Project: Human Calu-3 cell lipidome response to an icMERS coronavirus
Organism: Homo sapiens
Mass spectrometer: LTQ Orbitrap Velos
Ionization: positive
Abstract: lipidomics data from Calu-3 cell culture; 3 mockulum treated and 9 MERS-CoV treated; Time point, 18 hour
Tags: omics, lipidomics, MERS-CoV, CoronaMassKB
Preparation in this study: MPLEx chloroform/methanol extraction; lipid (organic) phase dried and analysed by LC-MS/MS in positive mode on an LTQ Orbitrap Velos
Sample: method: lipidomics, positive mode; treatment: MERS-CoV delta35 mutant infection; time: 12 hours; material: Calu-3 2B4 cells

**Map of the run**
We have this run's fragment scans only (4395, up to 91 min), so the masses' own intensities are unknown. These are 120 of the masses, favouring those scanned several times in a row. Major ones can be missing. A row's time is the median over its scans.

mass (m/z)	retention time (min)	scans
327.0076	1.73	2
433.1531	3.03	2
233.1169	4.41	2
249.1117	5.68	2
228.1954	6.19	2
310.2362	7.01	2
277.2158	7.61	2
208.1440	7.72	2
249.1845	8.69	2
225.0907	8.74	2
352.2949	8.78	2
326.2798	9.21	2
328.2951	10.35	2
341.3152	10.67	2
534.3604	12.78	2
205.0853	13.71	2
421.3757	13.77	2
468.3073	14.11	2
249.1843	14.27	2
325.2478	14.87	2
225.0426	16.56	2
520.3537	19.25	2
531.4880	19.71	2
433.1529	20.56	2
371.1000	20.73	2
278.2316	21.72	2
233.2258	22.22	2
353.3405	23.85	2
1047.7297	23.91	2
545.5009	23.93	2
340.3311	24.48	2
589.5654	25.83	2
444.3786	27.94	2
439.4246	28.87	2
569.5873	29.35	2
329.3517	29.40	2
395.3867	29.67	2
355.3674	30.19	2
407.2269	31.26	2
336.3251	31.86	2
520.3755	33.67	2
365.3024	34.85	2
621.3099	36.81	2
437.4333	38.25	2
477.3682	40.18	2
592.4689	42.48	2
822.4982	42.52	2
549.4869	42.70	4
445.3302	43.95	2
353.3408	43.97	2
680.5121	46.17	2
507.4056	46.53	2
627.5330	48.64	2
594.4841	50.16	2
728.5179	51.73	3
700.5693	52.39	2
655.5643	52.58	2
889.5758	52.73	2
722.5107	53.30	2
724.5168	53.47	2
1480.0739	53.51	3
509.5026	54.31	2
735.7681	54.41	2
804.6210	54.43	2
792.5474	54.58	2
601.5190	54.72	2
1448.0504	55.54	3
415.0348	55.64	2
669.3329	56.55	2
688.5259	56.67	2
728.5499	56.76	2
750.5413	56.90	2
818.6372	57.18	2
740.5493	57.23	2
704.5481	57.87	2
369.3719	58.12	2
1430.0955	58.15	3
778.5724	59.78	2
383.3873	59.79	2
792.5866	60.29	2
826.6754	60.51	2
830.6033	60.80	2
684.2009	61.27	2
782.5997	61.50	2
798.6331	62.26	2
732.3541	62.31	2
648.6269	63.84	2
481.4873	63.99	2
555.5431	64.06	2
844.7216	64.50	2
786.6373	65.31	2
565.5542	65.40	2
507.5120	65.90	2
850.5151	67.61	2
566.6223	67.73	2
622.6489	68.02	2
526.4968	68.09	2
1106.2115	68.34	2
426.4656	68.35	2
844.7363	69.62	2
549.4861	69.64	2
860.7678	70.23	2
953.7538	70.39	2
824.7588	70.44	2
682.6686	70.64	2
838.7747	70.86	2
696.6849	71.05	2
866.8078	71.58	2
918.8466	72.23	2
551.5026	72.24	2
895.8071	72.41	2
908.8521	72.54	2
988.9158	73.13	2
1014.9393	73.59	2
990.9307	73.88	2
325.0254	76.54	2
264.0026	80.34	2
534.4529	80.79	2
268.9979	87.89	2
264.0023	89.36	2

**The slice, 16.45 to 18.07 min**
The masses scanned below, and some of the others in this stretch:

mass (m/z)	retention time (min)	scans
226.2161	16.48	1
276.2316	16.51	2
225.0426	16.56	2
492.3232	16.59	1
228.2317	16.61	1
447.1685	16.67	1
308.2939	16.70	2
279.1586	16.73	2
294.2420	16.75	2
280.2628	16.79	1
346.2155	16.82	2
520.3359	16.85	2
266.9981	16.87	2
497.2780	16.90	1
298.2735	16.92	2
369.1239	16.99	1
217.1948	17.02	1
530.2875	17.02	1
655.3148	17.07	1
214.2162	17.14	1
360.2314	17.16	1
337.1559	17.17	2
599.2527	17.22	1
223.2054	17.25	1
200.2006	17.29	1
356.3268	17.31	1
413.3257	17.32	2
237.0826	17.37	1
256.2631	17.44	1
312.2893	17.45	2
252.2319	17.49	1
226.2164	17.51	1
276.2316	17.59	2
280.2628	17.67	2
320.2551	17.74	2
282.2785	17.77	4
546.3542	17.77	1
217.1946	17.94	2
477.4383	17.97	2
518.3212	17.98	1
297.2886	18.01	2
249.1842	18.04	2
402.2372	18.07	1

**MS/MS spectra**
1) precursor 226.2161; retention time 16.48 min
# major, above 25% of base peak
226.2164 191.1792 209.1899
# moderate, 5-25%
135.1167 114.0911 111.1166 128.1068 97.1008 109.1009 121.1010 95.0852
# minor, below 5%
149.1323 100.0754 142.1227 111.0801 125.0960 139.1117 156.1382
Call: Ion formula C14H28NO+; adduct and structure open. Likely class: Fatty Acyls.
Peak formulas, by exact mass: 95.0852 = C7H11+ | 97.1008 = C7H13+ | 100.0754 = C5H10NO+ | 109.1009 = C8H13+ | 111.0801 = C7H11O+ | 111.1166 = C8H15+ | 114.0911 = C6H12NO+ | 121.1010 = C9H13+ | 125.0960 = C8H13O+ | 128.1068 = C7H14NO+ | 139.1117 = C9H15O+ | 142.1227 = C8H16NO+ | 149.1323 = C11H17+ | 156.1382 = C9H18NO+ | 191.1792 = C14H23+ | 209.1899 = C14H25O+ | 226.2164 = C14H28NO+ (precursor)

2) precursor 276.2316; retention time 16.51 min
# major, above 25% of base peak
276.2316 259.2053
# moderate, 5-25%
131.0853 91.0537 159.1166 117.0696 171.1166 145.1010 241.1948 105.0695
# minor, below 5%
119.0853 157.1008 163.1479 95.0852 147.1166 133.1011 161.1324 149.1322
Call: Ion formula C18H30NO+; adduct and structure open.
Peak formulas, by exact mass: 91.0537 = C7H7+ | 95.0852 = C7H11+ | 105.0695 = C8H9+ | 117.0696 = C9H9+ | 119.0853 = C9H11+ | 131.0853 = C10H11+ | 133.1011 = C10H13+ | 145.1010 = C11H13+ | 147.1166 = C11H15+ | 149.1322 = C11H17+ | 159.1166 = C12H15+ | 161.1324 = C12H17+ | 163.1479 = C12H19+ | 241.1948 = C18H25+ | 259.2053 = C18H27O+ | 276.2316 = C18H30NO+ (precursor)

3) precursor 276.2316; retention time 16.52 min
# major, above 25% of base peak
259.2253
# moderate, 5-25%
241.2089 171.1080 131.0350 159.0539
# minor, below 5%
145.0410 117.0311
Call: Tentative composition C18H30NO+. Some main peaks are unassigned, so the spectrum may be mixed.

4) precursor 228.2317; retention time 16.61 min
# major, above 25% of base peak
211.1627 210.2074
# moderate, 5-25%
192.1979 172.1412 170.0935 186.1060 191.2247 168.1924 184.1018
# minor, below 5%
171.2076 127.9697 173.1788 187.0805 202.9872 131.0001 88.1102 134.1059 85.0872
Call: Tentative composition C14H30NO+.

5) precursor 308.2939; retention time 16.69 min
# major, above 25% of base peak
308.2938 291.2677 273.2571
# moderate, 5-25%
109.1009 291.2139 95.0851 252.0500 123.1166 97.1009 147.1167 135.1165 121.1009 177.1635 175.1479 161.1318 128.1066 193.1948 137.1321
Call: Ion formula C20H38NO+; adduct and structure open.
Peak formulas, by exact mass: 95.0851 = C7H11+ | 97.1009 = C7H13+ | 109.1009 = C8H13+ | 121.1009 = C9H13+ | 123.1166 = C9H15+ | 128.1066 = C7H14NO+ | 135.1165 = C10H15+ | 137.1321 = C10H17+ | 147.1167 = C11H15+ | 161.1318 = C12H17+ | 177.1635 = C13H21+ | 193.1948 = C14H25+ | 273.2571 = C20H33+ | 291.2677 = C20H35O+ | 308.2938 = C20H38NO+ (precursor)

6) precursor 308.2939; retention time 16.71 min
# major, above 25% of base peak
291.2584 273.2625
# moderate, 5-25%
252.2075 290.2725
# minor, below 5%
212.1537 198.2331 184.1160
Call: Ion formula C20H38NO+; adduct and structure open. A better scan would help confirm this.

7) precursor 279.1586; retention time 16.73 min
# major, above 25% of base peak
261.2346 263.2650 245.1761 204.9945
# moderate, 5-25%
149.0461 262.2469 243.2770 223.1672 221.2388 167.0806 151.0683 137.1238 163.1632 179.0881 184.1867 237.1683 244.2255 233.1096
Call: Tentative composition C16H23O4+. A better scan would help confirm this. Some main peaks are unassigned, so the spectrum may be mixed.

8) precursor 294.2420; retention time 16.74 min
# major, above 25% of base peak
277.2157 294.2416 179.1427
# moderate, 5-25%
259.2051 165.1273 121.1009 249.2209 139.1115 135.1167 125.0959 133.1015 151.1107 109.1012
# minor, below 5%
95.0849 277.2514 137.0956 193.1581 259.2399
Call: Ion formula C18H32NO2+; adduct and structure open.
Peak formulas, by exact mass: 95.0849 = C7H11+ | 109.1012 = C8H13+ | 121.1009 = C9H13+ | 125.0959 = C8H13O+ | 133.1015 = C10H13+ | 135.1167 = C10H15+ | 137.0956 = C9H13O+ | 139.1115 = C9H15O+ | 151.1107 = C10H15O+ | 165.1273 = C11H17O+ | 179.1427 = C12H19O+ | 193.1581 = C13H21O+ | 249.2209 = C17H29O+ | 259.2051 = C18H27O+ | 277.2157 = C18H29O2+ | 294.2416 = C18H32NO2+ (precursor)

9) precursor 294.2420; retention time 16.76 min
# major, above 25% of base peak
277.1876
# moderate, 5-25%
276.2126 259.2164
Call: Ion formula C18H32NO2+; adduct and structure open. A better scan would help confirm this. Some main peaks are unassigned, so the spectrum may be mixed.

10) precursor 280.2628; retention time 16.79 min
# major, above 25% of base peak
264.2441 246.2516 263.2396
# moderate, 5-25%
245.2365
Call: Ion formula C18H34NO+; adduct and structure open. A better scan would help confirm this.

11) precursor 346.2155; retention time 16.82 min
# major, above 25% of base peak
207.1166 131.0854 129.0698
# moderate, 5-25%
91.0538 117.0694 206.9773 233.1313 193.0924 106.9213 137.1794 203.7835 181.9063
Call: Tentative composition C24H28NO+.
Peak formulas, by exact mass: 91.0538 = C7H7+ | 117.0694 = C9H9+ | 129.0698 = C10H9+ | 131.0854 = C10H11+ | 207.1166 = C16H15+ | 233.1313 = C18H17+

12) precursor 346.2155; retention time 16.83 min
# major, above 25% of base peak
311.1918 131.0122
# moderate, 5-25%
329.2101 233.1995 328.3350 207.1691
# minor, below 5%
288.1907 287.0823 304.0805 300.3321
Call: Tentative composition C24H28NO+. A better scan would help confirm this. Some main peaks are unassigned, so the spectrum may be mixed.

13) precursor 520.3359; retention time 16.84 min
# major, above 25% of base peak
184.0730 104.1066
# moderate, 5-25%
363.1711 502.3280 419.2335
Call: Lipid: LPC 18:2 (C26H50NO7P, [M+H]+).
Peak formulas, by exact mass: 104.1066 = C5H14NO+ | 184.0730 = C5H15NO4P+ | 502.3280 = C26H49NO6P+

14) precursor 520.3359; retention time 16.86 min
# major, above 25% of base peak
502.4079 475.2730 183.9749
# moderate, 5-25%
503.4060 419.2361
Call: Ion formula C26H51NO7P+; adduct and structure open. A better scan would help confirm this.

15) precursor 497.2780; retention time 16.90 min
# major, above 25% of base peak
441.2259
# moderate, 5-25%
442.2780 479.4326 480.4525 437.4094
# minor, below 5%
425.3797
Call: Tentative composition C28H43NaO4P+. This ion alone may not settle the call.

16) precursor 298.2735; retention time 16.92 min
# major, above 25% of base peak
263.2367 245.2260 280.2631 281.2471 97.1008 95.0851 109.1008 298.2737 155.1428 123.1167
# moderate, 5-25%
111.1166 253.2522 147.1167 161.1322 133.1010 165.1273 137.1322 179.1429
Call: Ion formula C18H36NO2+; adduct and structure open. Likely class: Fatty Acyls.
Ranked candidates for C18H35NO2 [M+H]+: 0.13 CCCCCCCCCC(=O)CCCCCCCC(N)=O (in silico) | 0.03 10-oxooctadecanamide, CCCCCCCCC(=O)CCCCCCCCC(N)=O | 0.84 none of these
Peak formulas, by exact mass: 95.0851 = C7H11+ | 97.1008 = C7H13+ | 109.1008 = C8H13+ | 111.1166 = C8H15+ | 123.1167 = C9H15+ | 133.1010 = C10H13+ | 137.1322 = C10H17+ | 147.1167 = C11H15+ | 155.1428 = C10H19O+ | 161.1322 = C12H17+ | 245.2260 = C18H29+ | 253.2522 = C17H33O+ | 263.2367 = C18H31O+ | 280.2631 = C18H34NO+ | 281.2471 = C18H33O2+ | 298.2737 = C18H36NO2+ (precursor)

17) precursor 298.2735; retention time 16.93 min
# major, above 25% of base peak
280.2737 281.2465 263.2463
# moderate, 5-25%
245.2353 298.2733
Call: Tentative composition C18H36NO2+. Some main peaks are unassigned, so the spectrum may be mixed.

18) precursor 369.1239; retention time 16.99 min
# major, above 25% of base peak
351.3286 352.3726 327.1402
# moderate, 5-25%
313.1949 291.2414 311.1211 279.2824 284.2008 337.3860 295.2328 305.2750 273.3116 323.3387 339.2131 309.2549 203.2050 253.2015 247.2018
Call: Tentative composition C21H22O4P+. A better scan would help confirm this.

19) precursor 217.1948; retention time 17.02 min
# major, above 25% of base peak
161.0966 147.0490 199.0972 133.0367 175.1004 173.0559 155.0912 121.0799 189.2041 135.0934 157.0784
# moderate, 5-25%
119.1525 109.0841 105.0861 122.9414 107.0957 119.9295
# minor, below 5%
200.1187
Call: Ion formula C16H25+; adduct and structure open. A better scan would help confirm this. Some main peaks are unassigned, so the spectrum may be mixed.

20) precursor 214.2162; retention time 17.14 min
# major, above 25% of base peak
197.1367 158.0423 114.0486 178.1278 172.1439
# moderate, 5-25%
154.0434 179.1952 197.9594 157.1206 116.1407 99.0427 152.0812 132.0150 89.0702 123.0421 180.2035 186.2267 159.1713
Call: Formula: undetermined. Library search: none.

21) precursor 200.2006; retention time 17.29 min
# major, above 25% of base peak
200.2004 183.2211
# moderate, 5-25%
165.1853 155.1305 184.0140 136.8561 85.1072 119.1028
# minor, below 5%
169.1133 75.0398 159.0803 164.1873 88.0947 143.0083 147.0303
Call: Tentative composition C12H26NO+. A better scan would help confirm this.

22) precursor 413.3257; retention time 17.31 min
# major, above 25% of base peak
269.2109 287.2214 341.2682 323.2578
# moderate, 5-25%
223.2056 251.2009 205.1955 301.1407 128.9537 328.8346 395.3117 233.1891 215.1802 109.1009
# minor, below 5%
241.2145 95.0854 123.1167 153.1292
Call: Tentative composition C24H45O5+.
Peak formulas, by exact mass: 95.0854 = C7H11+ | 109.1009 = C8H13+ | 123.1167 = C9H15+ | 205.1955 = C15H25+ | 223.2056 = C15H27O+ | 251.2009 = C16H27O2+ | 269.2109 = C16H29O3+ | 287.2214 = C16H31O4+ | 323.2578 = C20H35O3+ | 341.2682 = C20H37O4+

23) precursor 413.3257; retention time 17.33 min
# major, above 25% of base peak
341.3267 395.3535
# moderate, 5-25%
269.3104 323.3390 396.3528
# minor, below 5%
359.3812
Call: Tentative composition C24H45O5+. A better scan would help confirm this.

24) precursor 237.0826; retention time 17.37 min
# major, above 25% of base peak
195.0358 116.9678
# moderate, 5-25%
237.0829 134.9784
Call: Likely inorganic or metal-containing ion.

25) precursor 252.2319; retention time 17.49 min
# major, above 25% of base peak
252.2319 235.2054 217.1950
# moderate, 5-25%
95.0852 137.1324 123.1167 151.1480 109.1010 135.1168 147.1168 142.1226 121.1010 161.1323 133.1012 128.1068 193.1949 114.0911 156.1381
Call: Ion formula C16H30NO+; adduct and structure open. Likely class: Fatty Acyls.
Peak formulas, by exact mass: 95.0852 = C7H11+ | 109.1010 = C8H13+ | 114.0911 = C6H12NO+ | 121.1010 = C9H13+ | 123.1167 = C9H15+ | 128.1068 = C7H14NO+ | 133.1012 = C10H13+ | 135.1168 = C10H15+ | 137.1324 = C10H17+ | 142.1226 = C8H16NO+ | 151.1480 = C11H19+ | 156.1381 = C9H18NO+ | 193.1949 = C14H25+ | 217.1950 = C16H25+ | 235.2054 = C16H27O+ | 252.2319 = C16H30NO+ (precursor)

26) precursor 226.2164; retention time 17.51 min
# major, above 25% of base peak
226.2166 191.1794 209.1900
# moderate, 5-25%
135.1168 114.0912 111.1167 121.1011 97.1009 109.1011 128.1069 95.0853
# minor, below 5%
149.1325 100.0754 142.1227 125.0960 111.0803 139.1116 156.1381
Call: Ion formula C14H28NO+; adduct and structure open. Likely class: Fatty Acyls.
Peak formulas, by exact mass: 95.0853 = C7H11+ | 97.1009 = C7H13+ | 100.0754 = C5H10NO+ | 109.1011 = C8H13+ | 111.0803 = C7H11O+ | 111.1167 = C8H15+ | 114.0912 = C6H12NO+ | 121.1011 = C9H13+ | 125.0960 = C8H13O+ | 128.1069 = C7H14NO+ | 139.1116 = C9H15O+ | 142.1227 = C8H16NO+ | 149.1325 = C11H17+ | 156.1381 = C9H18NO+ | 191.1794 = C14H23+ | 209.1900 = C14H25O+ | 226.2166 = C14H28NO+ (precursor)

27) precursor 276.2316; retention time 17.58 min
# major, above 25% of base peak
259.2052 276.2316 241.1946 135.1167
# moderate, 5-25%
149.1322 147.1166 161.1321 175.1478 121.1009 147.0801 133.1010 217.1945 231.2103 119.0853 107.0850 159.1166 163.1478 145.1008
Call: Ion formula C18H30NO+; adduct and structure open.
Peak formulas, by exact mass: 107.0850 = C8H11+ | 119.0853 = C9H11+ | 121.1009 = C9H13+ | 133.1010 = C10H13+ | 135.1167 = C10H15+ | 145.1008 = C11H13+ | 147.0801 = C10H11O+ | 147.1166 = C11H15+ | 149.1322 = C11H17+ | 159.1166 = C12H15+ | 161.1321 = C12H17+ | 163.1478 = C12H19+ | 175.1478 = C13H19+ | 217.1945 = C16H25+ | 231.2103 = C17H27+ | 241.1946 = C18H25+ | 259.2052 = C18H27O+ | 276.2316 = C18H30NO+ (precursor)

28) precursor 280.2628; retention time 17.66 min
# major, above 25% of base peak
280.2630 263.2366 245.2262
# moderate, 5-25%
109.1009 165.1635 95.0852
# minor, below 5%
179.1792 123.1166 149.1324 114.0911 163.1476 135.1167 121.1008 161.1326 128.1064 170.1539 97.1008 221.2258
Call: Ion formula C18H34NO+; adduct and structure open.
Peak formulas, by exact mass: 95.0852 = C7H11+ | 97.1008 = C7H13+ | 109.1009 = C8H13+ | 114.0911 = C6H12NO+ | 121.1008 = C9H13+ | 123.1166 = C9H15+ | 128.1064 = C7H14NO+ | 135.1167 = C10H15+ | 149.1324 = C11H17+ | 163.1476 = C12H19+ | 165.1635 = C12H21+ | 170.1539 = C10H20NO+ | 179.1792 = C13H23+ | 221.2258 = C16H29+ | 245.2262 = C18H29+ | 263.2366 = C18H31O+ | 280.2630 = C18H34NO+ (precursor)

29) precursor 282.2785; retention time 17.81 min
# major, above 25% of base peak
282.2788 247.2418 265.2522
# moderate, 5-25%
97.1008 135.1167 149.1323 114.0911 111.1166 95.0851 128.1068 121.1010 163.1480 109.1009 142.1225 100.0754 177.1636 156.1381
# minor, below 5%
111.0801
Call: FA 18:1 amide, C18H35NO, [M+H]+ (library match).
Peak formulas, by exact mass: 95.0851 = C7H11+ | 97.1008 = C7H13+ | 100.0754 = C5H10NO+ | 109.1009 = C8H13+ | 111.0801 = C7H11O+ | 111.1166 = C8H15+ | 114.0911 = C6H12NO+ | 121.1010 = C9H13+ | 128.1068 = C7H14NO+ | 135.1167 = C10H15+ | 142.1225 = C8H16NO+ | 149.1323 = C11H17+ | 156.1381 = C9H18NO+ | 247.2418 = C18H31+ | 265.2522 = C18H33O+ | 282.2788 = C18H36NO+ (precursor)

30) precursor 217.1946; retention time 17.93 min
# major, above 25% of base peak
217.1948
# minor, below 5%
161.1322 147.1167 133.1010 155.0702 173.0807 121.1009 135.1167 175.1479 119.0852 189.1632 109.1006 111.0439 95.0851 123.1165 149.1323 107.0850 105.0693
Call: Ion formula C16H25+; adduct and structure open.
Peak formulas, by exact mass: 95.0851 = C7H11+ | 105.0693 = C8H9+ | 107.0850 = C8H11+ | 109.1006 = C8H13+ | 119.0852 = C9H11+ | 121.1009 = C9H13+ | 123.1165 = C9H15+ | 133.1010 = C10H13+ | 135.1167 = C10H15+ | 147.1167 = C11H15+ | 149.1323 = C11H17+ | 161.1322 = C12H17+ | 175.1479 = C13H19+ | 189.1632 = C14H21+ | 217.1948 = C16H25+ (precursor)

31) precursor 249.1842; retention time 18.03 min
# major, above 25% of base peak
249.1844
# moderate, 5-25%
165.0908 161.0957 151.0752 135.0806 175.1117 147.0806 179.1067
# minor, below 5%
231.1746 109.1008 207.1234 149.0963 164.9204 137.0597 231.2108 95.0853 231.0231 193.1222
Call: Ion formula C16H25O2+; adduct and structure open. Likely class: Organooxygen compounds.
Peak formulas, by exact mass: 95.0853 = C7H11+ | 109.1008 = C8H13+ | 135.0806 = C9H11O+ | 137.0597 = C8H9O2+ | 147.0806 = C10H11O+ | 149.0963 = C10H13O+ | 151.0752 = C9H11O2+ | 161.0957 = C11H13O+ | 165.0908 = C10H13O2+ | 175.1117 = C12H15O+ | 179.1067 = C11H15O2+ | 193.1222 = C12H17O2+ | 231.1746 = C16H23O+ | 249.1844 = C16H25O2+ (precursor)

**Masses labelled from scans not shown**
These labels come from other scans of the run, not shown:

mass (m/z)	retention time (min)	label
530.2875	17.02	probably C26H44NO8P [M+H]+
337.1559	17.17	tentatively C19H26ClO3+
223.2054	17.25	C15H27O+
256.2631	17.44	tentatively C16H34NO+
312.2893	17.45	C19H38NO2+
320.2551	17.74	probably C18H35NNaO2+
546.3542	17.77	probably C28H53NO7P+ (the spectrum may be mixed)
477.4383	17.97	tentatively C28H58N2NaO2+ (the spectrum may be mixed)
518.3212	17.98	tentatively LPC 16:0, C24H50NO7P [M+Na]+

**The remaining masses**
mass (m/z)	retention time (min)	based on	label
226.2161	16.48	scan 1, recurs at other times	C14H28NO+ (perhaps background, or a peak's tail)
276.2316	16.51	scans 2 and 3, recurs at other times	C18H30NO+ (perhaps background, or a peak's tail)
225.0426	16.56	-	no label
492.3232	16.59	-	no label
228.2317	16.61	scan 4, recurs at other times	tentatively C14H30NO+ (perhaps background, or a peak's tail)
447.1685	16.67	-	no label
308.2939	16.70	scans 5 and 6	C20H38NO+
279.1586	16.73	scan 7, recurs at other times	tentatively C16H23O4+ (the spectrum may be mixed) (perhaps background, or a peak's tail)
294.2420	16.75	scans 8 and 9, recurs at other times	C18H32NO2+ (perhaps background, or a peak's tail)
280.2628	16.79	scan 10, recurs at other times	probably C18H34NO+ (perhaps background, or a peak's tail)
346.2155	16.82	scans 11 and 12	tentatively C24H28NO+
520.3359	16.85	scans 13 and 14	LPC 18:2, C26H50NO7P [M+H]+
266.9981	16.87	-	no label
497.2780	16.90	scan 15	tentatively C28H43NaO4P+
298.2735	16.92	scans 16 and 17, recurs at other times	C18H36NO2+ (perhaps background, or a peak's tail)
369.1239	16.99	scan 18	tentatively C21H22O4P+
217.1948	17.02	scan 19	probably C16H25+ (the spectrum may be mixed)
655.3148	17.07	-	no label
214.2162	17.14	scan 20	no label
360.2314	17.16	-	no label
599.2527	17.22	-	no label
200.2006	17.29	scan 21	tentatively C12H26NO+
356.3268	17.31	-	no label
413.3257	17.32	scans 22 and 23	tentatively C24H45O5+
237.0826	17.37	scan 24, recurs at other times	probably an inorganic or metal-containing ion (perhaps background, or a peak's tail)
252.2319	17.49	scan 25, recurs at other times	C16H30NO+ (perhaps background, or a peak's tail)
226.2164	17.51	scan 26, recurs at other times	C14H28NO+ (perhaps background, or a peak's tail)
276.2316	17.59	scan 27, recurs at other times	C18H30NO+ (perhaps background, or a peak's tail)
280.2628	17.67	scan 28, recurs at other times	C18H34NO+ (perhaps background, or a peak's tail)
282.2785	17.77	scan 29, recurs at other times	putatively FA 18:1 amide, C18H35NO [M+H]+, usually a lab contaminant (perhaps background, or a peak's tail)
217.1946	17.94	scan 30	C16H25+
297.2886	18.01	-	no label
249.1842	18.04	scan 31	C16H25O2+
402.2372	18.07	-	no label